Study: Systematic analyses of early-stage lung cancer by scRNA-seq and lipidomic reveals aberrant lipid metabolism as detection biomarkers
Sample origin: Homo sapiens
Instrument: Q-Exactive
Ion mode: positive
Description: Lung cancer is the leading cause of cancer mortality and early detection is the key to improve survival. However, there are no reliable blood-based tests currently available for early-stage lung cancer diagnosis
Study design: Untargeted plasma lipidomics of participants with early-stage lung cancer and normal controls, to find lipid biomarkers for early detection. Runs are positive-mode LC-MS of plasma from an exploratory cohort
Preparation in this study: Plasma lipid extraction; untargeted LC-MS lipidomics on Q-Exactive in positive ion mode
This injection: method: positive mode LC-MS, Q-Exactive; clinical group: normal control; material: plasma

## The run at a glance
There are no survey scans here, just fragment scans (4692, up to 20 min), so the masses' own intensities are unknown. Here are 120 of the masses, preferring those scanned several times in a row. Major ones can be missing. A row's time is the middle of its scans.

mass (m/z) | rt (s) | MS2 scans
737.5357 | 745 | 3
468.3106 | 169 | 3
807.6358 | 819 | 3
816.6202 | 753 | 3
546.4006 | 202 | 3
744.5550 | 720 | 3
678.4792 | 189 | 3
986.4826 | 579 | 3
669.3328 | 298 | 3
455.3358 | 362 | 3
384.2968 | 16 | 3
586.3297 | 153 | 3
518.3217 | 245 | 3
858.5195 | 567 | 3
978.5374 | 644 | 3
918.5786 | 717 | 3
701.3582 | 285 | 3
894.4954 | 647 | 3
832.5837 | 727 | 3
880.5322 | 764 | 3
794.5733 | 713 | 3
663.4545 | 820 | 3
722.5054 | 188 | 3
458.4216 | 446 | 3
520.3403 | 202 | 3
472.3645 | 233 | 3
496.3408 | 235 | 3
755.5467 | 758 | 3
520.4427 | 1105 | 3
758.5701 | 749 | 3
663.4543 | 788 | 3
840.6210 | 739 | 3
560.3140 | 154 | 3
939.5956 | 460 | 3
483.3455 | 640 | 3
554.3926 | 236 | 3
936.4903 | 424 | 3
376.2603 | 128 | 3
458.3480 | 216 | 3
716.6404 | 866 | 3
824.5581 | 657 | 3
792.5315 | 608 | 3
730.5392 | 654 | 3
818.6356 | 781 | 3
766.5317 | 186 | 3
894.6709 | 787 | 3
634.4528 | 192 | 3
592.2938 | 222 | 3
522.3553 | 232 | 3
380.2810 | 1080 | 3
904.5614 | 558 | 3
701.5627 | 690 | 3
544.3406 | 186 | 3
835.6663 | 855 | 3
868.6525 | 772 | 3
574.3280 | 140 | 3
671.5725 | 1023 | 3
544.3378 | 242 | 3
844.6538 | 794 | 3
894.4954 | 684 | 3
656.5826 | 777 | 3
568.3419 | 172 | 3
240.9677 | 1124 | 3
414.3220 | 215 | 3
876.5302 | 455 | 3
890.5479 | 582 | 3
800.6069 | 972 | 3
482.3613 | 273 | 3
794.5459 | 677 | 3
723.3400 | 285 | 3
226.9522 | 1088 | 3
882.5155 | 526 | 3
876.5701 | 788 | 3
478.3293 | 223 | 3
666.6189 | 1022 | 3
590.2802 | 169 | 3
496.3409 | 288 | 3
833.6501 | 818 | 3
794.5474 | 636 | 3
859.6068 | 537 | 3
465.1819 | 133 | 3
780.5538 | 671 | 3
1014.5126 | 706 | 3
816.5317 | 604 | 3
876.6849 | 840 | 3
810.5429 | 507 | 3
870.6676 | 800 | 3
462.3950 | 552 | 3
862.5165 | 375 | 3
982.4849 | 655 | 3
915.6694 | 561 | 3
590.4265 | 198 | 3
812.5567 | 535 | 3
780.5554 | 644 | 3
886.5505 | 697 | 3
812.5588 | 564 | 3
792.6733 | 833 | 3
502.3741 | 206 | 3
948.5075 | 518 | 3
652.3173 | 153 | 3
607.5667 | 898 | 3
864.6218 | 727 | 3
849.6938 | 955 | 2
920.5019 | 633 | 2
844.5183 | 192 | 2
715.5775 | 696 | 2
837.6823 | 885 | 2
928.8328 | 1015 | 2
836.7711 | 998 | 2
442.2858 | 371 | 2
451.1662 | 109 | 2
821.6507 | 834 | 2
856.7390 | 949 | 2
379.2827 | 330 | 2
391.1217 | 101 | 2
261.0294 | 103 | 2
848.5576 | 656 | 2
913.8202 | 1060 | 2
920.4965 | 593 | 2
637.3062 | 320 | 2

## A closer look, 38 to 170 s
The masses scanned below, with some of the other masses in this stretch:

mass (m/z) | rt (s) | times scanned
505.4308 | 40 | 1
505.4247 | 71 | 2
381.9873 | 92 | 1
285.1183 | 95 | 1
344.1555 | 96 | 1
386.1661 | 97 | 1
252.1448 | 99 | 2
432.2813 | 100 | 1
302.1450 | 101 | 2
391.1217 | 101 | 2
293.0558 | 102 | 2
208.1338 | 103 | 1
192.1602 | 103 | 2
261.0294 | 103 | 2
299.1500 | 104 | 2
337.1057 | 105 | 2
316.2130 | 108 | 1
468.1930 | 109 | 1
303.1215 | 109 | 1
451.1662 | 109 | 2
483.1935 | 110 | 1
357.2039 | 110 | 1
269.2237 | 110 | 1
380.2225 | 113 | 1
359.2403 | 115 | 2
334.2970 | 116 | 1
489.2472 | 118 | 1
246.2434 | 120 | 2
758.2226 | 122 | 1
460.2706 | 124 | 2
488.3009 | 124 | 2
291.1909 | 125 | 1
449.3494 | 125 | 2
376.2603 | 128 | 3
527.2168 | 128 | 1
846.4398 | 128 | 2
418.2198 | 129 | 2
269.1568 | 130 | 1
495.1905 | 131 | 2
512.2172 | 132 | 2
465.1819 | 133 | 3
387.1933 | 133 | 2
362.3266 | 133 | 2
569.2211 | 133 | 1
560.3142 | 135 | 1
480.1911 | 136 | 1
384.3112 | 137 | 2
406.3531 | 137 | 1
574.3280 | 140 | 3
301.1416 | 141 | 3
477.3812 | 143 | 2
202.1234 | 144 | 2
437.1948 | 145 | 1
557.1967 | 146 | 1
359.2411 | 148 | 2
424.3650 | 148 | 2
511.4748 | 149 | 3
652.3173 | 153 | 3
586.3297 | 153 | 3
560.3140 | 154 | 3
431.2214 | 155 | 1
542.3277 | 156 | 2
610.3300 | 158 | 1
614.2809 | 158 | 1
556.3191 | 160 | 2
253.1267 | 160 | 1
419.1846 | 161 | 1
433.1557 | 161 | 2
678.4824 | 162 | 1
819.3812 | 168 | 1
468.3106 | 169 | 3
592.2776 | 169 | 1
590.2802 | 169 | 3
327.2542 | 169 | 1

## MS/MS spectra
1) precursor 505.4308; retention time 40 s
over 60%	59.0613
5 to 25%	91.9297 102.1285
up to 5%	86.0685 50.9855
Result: Low-mass fragments fit 102.1285 C6H16N+, 59.0613 C2H7N2+.

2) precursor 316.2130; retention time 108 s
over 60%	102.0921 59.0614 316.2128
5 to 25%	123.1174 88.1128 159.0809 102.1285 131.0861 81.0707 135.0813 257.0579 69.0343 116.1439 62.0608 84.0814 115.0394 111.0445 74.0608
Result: C16H30NO5+; most likely C16H29NO5 as [M+H]+. No structure assigned. This scan alone may not settle the call. Estimated probability 0.83.
Peaks: 62.0608 C2H8NO+; 69.0343 C4H5O+; 74.0608 C3H8NO+; 81.0707 C6H9+; 84.0814 C5H10N+; 88.1128 C5H14N+; 102.0921 C5H12NO+; 102.1285 C6H16N+; 111.0445 C6H7O2+; 115.0394 C5H7O3+; 116.1439 C7H18N+; 123.1174 C9H15+; 131.0861 C10H11+; 135.0813 C9H11O+; 159.0809 C11H11O+; 316.2128 C16H30NO5+ (precursor)
Structure candidates for C16H29NO5 [M+H]+, most likely first: COC(=O)CCC(=O)OCCN1C(C)(C)CC(O)CC1(C)C (0.09); CC1(C)CC(OC(=O)CCCC(=O)O)CC(C)(C)N1CCO (in silico) (0.03); other (0.88)

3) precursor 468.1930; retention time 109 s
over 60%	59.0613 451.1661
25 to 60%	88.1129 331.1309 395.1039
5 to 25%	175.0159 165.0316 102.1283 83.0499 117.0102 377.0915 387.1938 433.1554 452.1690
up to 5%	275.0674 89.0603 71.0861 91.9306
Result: Tentative formulas, best first: C21H31N3O7P+, score 0.21. Low-mass fragments fit 102.1283 C6H16N+, 88.1129 C5H14N+, 59.0613 C2H7N2+.

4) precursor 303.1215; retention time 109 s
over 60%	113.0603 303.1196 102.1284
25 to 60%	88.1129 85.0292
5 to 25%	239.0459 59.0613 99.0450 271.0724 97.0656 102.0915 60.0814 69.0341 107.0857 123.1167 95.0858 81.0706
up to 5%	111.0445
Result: Best ion formula, uncertain: C15H20NaO5+. Another ion of the same compound would help confirm this.

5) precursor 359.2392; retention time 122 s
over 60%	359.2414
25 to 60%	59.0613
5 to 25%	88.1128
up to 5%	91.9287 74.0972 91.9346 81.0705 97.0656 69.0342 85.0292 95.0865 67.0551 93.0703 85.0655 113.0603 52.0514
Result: The ion is C17H36NaO6+. Another ion of the same compound would help confirm this.

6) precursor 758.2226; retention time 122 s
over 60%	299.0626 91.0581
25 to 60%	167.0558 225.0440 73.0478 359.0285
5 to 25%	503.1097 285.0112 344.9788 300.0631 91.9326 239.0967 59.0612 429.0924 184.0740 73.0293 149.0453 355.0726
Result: Reads as siloxane background ion. Estimated probability 0.95.

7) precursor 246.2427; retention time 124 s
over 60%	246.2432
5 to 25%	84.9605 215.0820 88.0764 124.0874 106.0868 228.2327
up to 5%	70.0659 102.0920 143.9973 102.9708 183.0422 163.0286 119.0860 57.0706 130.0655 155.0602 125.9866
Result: The ion is C14H32NO2+.

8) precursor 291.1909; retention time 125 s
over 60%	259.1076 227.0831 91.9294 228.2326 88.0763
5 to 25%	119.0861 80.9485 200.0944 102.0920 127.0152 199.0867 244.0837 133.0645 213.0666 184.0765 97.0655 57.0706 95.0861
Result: Low-mass fragments fit 119.0861 C9H11+, 95.0861 C7H11+, 88.0763 C4H10NO+, 57.0706 C4H9+.

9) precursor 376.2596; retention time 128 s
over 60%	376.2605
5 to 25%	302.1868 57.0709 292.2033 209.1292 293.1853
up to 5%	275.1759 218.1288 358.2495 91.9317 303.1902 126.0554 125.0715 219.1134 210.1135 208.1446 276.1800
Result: [M+H]+ of C21H33N3O3, probably CC(C)(C)C(=O)Nc1cc(NC(=O)C(C)(C)C)cc(NC(=O)C(C)(C)C)c1. Estimated probability 0.74. Likely class: Benzene and substituted derivatives.
Peaks: 57.0709 C4H9+ (*C(C)(C)C); 125.0715 C6H9N2O+; 126.0554 C6H8NO2+; 208.1446 C11H18N3O+; 209.1292 C11H17N2O2+; 210.1135 C11H16NO3+; 218.1288 C12H16N3O+; 219.1134 C12H15N2O2+; 275.1759 C16H23N2O2+ (*c1cc(NC(=O)C(C)(C)C)cc(NC(=O)C(C)(C)C)c1); 292.2033 C16H26N3O2+ (*Nc1cc(NC(=O)C(C)(C)C)cc(NC(=O)C(C)(C)C)c1); 302.1868 C17H24N3O2+; 358.2495 C21H32N3O2+; 376.2605 C21H34N3O3+ (precursor)
Structure candidates for C21H33N3O3 [M+H]+, most likely first: CC(C)(C)C(=O)Nc1cc(NC(=O)C(C)(C)C)cc(NC(=O)C(C)(C)C)c1 (0.74); other (0.26)

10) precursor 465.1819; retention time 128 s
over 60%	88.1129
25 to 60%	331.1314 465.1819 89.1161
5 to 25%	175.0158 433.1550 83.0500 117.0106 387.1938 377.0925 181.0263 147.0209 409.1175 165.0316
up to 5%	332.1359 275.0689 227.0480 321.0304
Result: Best ion formula, uncertain: C20H35O8P2+. Another ion of the same compound would help confirm this.

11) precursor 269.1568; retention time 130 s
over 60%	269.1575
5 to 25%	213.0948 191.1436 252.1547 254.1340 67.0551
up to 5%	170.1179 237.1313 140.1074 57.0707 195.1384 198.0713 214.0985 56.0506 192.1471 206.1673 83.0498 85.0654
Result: [M+H]+ of C15H24O2S; best candidate, uncertain: 2,6-ditert-butyl-4-methylsulfinylphenol, CS(=O)c1cc(C(C)(C)C)c(O)c(C(C)(C)C)c1. Estimated probability 0.58.
Peaks: 57.0707 C4H9+; 67.0551 C5H7+; 83.0498 C5H7O+; 85.0654 C5H9O+; 191.1436 C13H19O+; 195.1384 C12H19O2+; 213.0948 C11H17O2S+; 237.1313 C14H21OS+; 252.1547 C15H24OS+•; 254.1340 C14H22O2S+•; 269.1575 C15H25O2S+ (precursor)
Structure candidates for C15H24O2S [M+H]+, most likely first: 2,6-ditert-butyl-4-methylsulfinylphenol, CS(=O)c1cc(C(C)(C)C)c(O)c(C(C)(C)C)c1 (0.58); other (0.42)

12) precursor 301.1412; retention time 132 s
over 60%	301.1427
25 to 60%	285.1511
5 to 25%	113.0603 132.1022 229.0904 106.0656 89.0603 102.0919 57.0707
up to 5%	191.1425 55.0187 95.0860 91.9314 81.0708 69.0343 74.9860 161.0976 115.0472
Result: Best ion formula, uncertain: C16H22NaO4+. The call may need more than this one scan.

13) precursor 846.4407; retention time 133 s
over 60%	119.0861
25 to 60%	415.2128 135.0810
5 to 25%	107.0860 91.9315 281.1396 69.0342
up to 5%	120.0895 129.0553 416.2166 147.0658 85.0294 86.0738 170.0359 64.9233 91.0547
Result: Low-mass fragments fit 119.0861 C9H11+, 107.0860 C8H11+.

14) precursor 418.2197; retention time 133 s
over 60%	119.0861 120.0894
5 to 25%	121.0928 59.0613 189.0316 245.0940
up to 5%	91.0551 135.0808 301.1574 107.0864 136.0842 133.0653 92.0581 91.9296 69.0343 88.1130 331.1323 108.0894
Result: Low-mass fragments fit 119.0861 C9H11+, 59.0613 C2H7N2+.

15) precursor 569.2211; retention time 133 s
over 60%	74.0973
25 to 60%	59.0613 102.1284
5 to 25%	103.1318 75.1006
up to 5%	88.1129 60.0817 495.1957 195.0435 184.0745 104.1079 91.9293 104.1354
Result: Low-mass fragments fit 102.1284 C6H16N+, 74.0973 C4H12N+, 59.0613 C2H7N2+.

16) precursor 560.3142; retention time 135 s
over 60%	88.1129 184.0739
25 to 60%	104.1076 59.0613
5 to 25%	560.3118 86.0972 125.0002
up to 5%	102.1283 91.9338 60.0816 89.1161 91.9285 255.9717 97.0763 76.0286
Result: Low-mass fragments fit 104.1076 C5H14NO+, 88.1129 C5H14N+, 86.0972 C5H12N+, 59.0613 C2H7N2+. Commonly read as 104.1076 (choline), though other structures fit.

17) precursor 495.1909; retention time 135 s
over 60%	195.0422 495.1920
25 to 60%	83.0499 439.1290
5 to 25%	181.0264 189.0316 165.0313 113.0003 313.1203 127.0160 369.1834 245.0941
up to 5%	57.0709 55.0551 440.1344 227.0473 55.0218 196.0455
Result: Tentative formulas, best first: C21H37O9P2+, score 0.39. Neutral losses: C4H8 to 439.1290.

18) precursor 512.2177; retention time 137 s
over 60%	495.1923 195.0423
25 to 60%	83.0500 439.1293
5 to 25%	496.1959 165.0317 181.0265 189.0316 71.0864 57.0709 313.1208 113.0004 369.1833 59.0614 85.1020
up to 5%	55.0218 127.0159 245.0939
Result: Tentative formulas, best first: C28H31N3NaO5+, score 0.08. Neutral losses: NH3 to 495.1923. Low-mass fragments fit 85.1020 C6H13+, 71.0864 C5H11+, 59.0614 C2H7N2+, 57.0709 C4H9+.

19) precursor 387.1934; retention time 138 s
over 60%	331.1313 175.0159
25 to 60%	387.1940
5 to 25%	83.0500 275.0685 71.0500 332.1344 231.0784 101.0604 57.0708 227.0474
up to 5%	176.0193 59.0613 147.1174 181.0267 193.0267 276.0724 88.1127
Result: Best ion formula, uncertain: C21H27N2O5+. Estimated probability 0.75.
Peaks: 57.0708 C4H9+; 71.0500 C4H7O+; 83.0500 C5H7O+; 101.0604 C5H9O2+; 227.0474 C12H7N2O3+; 231.0784 C12H11N2O3+; 275.0685 C13H11N2O5+; 331.1313 C17H19N2O5+; 387.1940 C21H27N2O5+ (precursor)

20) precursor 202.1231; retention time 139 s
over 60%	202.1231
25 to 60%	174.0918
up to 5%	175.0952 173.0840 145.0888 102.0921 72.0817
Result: [M+H]+ of C13H15NO; best candidate, uncertain: 6-ethoxy-2,4-dimethylquinoline, CCOc1ccc2nc(C)cc(C)c2c1. Estimated probability 0.67. Likely class: Quinolines and derivatives.
Peaks: 174.0918 C11H12NO+; 202.1231 C13H16NO+ (precursor)
Structure candidates for C13H15NO [M+H]+, most likely first: 6-ethoxy-2,4-dimethylquinoline, CCOc1ccc2nc(C)cc(C)c2c1 (0.67); other (0.33)

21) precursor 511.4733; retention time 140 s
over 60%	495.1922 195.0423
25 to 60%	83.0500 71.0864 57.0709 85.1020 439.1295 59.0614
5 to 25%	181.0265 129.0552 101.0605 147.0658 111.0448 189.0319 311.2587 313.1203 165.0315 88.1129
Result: The ion is C32H63O4+.

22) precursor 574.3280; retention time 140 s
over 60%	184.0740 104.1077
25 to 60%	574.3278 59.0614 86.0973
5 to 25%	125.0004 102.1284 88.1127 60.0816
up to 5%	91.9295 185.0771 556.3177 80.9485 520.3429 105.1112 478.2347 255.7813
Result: Best ion formula, uncertain: C26H54ClNO8P+. This scan alone may not settle the call. Estimated probability 0.88.
Peaks: 60.0816 C3H10N+; 86.0973 C5H12N+; 88.1127 C5H14N+; 102.1284 C6H16N+; 104.1077 C5H14NO+; 574.3278 C26H54ClNO8P+ (precursor)
Structure candidates for C26H54ClNO8P [M]+, most likely first: CCCCCCCCC(O)C(Cl)CCCCCCCC(=O)OC(CO)CO[P+]([O-])(O)OCC[N+](C)(C)C (0.12); other (0.88)

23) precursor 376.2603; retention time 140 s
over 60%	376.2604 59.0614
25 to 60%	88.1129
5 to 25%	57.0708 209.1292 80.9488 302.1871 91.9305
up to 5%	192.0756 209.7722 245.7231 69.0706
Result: [M+H]+ of C21H33N3O3; best candidate, uncertain: CC(C)(C)C(=O)Nc1cc(NC(=O)C(C)(C)C)cc(NC(=O)C(C)(C)C)c1. Estimated probability 0.57. Likely class: Benzene and substituted derivatives. This scan alone may not settle the call.
Peaks: 57.0708 C4H9+; 59.0614 C2H7N2+; 69.0706 C5H9+; 88.1129 C5H14N+; 209.1292 C11H17N2O2+; 302.1871 C17H24N3O2+; 376.2604 C21H34N3O3+ (precursor)
Structure candidates for C21H33N3O3 [M+H]+, most likely first: CC(C)(C)C(=O)Nc1cc(NC(=O)C(C)(C)C)cc(NC(=O)C(C)(C)C)c1 (0.57); CC(C)(C)C(=O)Nc1cccc(NC(=O)C(C)(C)C)c1NC(=O)C(C)(C)C (0.04); N-[3,5-bis(2-methylbutanoylamino)phenyl]-2-methylbutanamide, CCC(C)C(=O)Nc1cc(NC(=O)C(C)CC)cc(NC(=O)C(C)CC)c1 (0.03); CC(C)CC(=O)Nc1cc(NC(=O)C(C)(C)C)cc(NC(=O)C(C)(C)C)c1 (0.03); other (0.33)

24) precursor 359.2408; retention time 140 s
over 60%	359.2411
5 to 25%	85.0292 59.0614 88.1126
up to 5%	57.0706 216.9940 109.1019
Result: C17H36NaO6+; most likely C17H36O6 as [M+Na]+. No structure assigned. Estimated probability 0.88. Likely class: Organooxygen compounds. Another ion of the same compound would help confirm this.
Peaks: 57.0706 C4H9+; 85.0292 C4H5O2+; 109.1019 C8H13+; 359.2411 C17H36NaO6+ (precursor)

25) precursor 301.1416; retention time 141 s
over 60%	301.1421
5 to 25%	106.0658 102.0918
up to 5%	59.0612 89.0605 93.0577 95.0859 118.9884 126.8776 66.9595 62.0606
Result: Best ion formula, uncertain: C13H21N2O6+. The call may need more than this one scan. Estimated probability 0.61.
Peaks: 59.0612 C2H7N2+; 62.0606 C2H8NO+; 89.0605 C4H9O2+; 93.0577 C6H7N+•; 95.0859 C7H11+; 102.0918 C5H12NO+; 106.0658 C7H8N+; 301.1421 C13H21N2O6+ (precursor)

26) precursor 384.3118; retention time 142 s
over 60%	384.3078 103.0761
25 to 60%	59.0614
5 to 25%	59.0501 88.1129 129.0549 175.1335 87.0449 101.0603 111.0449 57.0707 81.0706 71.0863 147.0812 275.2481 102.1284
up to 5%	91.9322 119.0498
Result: Low-mass fragments fit 102.1284 C6H16N+, 88.1129 C5H14N+, 87.0449 C4H7O2+, 81.0706 C6H9+, 71.0863 C5H11+, 59.0614 C2H7N2+, 59.0501 C3H7O+, 57.0707 C4H9+.

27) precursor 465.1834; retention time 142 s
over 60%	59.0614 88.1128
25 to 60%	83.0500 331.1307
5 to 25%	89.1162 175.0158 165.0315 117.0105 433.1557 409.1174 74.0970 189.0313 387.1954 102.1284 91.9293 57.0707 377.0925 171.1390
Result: Low-mass fragments fit 102.1284 C6H16N+, 88.1128 C5H14N+, 74.0970 C4H12N+, 59.0614 C2H7N2+, 57.0707 C4H9+.

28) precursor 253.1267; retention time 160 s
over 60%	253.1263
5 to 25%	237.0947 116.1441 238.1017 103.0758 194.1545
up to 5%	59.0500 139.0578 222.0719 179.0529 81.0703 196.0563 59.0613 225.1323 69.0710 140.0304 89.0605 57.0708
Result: Neutral losses: CO to 225.1323. Low-mass fragments fit 89.0605 C4H9O2+, 81.0703 C6H9+, 69.0710 C5H9+, 59.0613 C2H7N2+, 59.0500 C3H7O+, 57.0708 C4H9+.

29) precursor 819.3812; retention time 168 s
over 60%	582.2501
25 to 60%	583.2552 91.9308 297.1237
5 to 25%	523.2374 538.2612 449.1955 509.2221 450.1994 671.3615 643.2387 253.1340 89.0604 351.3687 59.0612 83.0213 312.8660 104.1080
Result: Low-mass fragments fit 104.1080 C5H14NO+, 89.0604 C4H9O2+, 59.0612 C2H7N2+.

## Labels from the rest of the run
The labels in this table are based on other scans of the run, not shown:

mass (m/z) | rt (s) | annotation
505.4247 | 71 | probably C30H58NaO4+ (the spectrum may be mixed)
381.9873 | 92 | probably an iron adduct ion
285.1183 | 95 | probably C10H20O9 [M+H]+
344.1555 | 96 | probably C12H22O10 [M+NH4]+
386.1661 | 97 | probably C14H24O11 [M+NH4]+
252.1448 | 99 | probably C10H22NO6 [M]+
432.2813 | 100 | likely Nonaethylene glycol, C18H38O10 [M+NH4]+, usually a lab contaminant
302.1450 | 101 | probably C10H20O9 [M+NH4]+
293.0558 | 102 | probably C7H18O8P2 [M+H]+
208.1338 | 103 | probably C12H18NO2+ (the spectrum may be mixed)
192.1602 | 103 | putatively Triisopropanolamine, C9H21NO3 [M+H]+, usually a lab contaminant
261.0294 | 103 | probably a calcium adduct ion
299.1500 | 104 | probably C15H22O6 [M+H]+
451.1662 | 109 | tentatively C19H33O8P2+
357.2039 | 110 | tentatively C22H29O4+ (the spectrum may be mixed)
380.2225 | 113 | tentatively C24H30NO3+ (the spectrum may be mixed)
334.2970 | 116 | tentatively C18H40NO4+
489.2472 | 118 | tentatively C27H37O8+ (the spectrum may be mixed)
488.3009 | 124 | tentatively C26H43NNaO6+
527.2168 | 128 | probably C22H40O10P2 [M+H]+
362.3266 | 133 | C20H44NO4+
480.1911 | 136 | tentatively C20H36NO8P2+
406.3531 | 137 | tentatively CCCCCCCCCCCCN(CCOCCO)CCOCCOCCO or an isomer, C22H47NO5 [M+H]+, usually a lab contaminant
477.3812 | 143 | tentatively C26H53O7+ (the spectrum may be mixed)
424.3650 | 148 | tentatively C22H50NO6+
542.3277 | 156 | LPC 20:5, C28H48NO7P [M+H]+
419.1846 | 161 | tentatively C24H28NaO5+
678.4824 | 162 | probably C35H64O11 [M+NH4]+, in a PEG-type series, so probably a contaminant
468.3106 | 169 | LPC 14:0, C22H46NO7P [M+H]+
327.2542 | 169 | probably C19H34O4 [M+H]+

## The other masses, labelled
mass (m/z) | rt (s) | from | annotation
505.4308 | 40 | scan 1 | not assigned
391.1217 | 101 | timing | probably [M+Na]+ of the molecule that gives 386.1661 (C14H24O11)
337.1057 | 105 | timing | probably [M+K]+ of the molecule that gives 299.1500 (C15H22O6)
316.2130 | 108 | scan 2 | probably C16H29NO5 [M+H]+
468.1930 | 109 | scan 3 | not assigned
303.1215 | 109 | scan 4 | tentatively C15H20NaO5+
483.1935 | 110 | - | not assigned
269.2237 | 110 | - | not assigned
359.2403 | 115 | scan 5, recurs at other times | probably C17H36NaO6+ (perhaps background, or a peak's tail)
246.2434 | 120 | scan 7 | probably C14H32NO2+
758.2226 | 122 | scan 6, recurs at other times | probably a siloxane background ion (perhaps background, or a peak's tail)
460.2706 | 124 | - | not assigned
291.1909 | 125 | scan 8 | not assigned
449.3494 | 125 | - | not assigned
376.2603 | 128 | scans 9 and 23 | likely CC(C)(C)C(=O)Nc1cc(NC(=O)C(C)(C)C)cc(NC(=O)C(C)(C)C)c1, C21H33N3O3 [M+H]+, usually a lab contaminant
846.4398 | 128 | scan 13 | not assigned
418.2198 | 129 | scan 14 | not assigned
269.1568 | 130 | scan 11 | tentatively 2,6-ditert-butyl-4-methylsulfinylphenol, C15H24O2S [M+H]+, usually a lab contaminant
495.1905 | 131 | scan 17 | not assigned
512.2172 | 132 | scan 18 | not assigned
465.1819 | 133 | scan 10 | tentatively C20H35O8P2+
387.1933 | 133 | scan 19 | tentatively C21H27N2O5+
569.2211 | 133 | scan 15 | not assigned
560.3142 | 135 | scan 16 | not assigned
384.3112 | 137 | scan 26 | not assigned
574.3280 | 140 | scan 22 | tentatively C26H54ClNO8P+
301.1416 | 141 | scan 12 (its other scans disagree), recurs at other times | tentatively C16H22NaO4+ (perhaps background, or a peak's tail)
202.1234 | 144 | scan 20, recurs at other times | tentatively 6-ethoxy-2,4-dimethylquinoline, C13H15NO [M+H]+ (perhaps background, or a peak's tail)
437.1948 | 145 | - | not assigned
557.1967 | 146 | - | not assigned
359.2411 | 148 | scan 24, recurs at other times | probably C17H36O6 [M+Na]+ (perhaps background, or a peak's tail)
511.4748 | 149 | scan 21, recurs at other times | probably C32H63O4+ (perhaps background, or a peak's tail)
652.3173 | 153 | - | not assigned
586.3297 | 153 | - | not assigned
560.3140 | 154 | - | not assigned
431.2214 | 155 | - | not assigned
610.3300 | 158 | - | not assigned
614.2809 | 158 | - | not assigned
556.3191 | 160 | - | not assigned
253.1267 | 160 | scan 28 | not assigned
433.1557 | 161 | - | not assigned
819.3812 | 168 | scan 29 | not assigned
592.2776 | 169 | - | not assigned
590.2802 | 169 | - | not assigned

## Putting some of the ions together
- At 97 s, 2 masses probably come from one molecule, C14H24O11: 386.1661 [M+NH4]+ and 391.1217 [M+Na]+.
- At 104 s, 2 masses probably come from one molecule, C15H22O6: 299.1500 [M+H]+ and 337.1057 [M+K]+.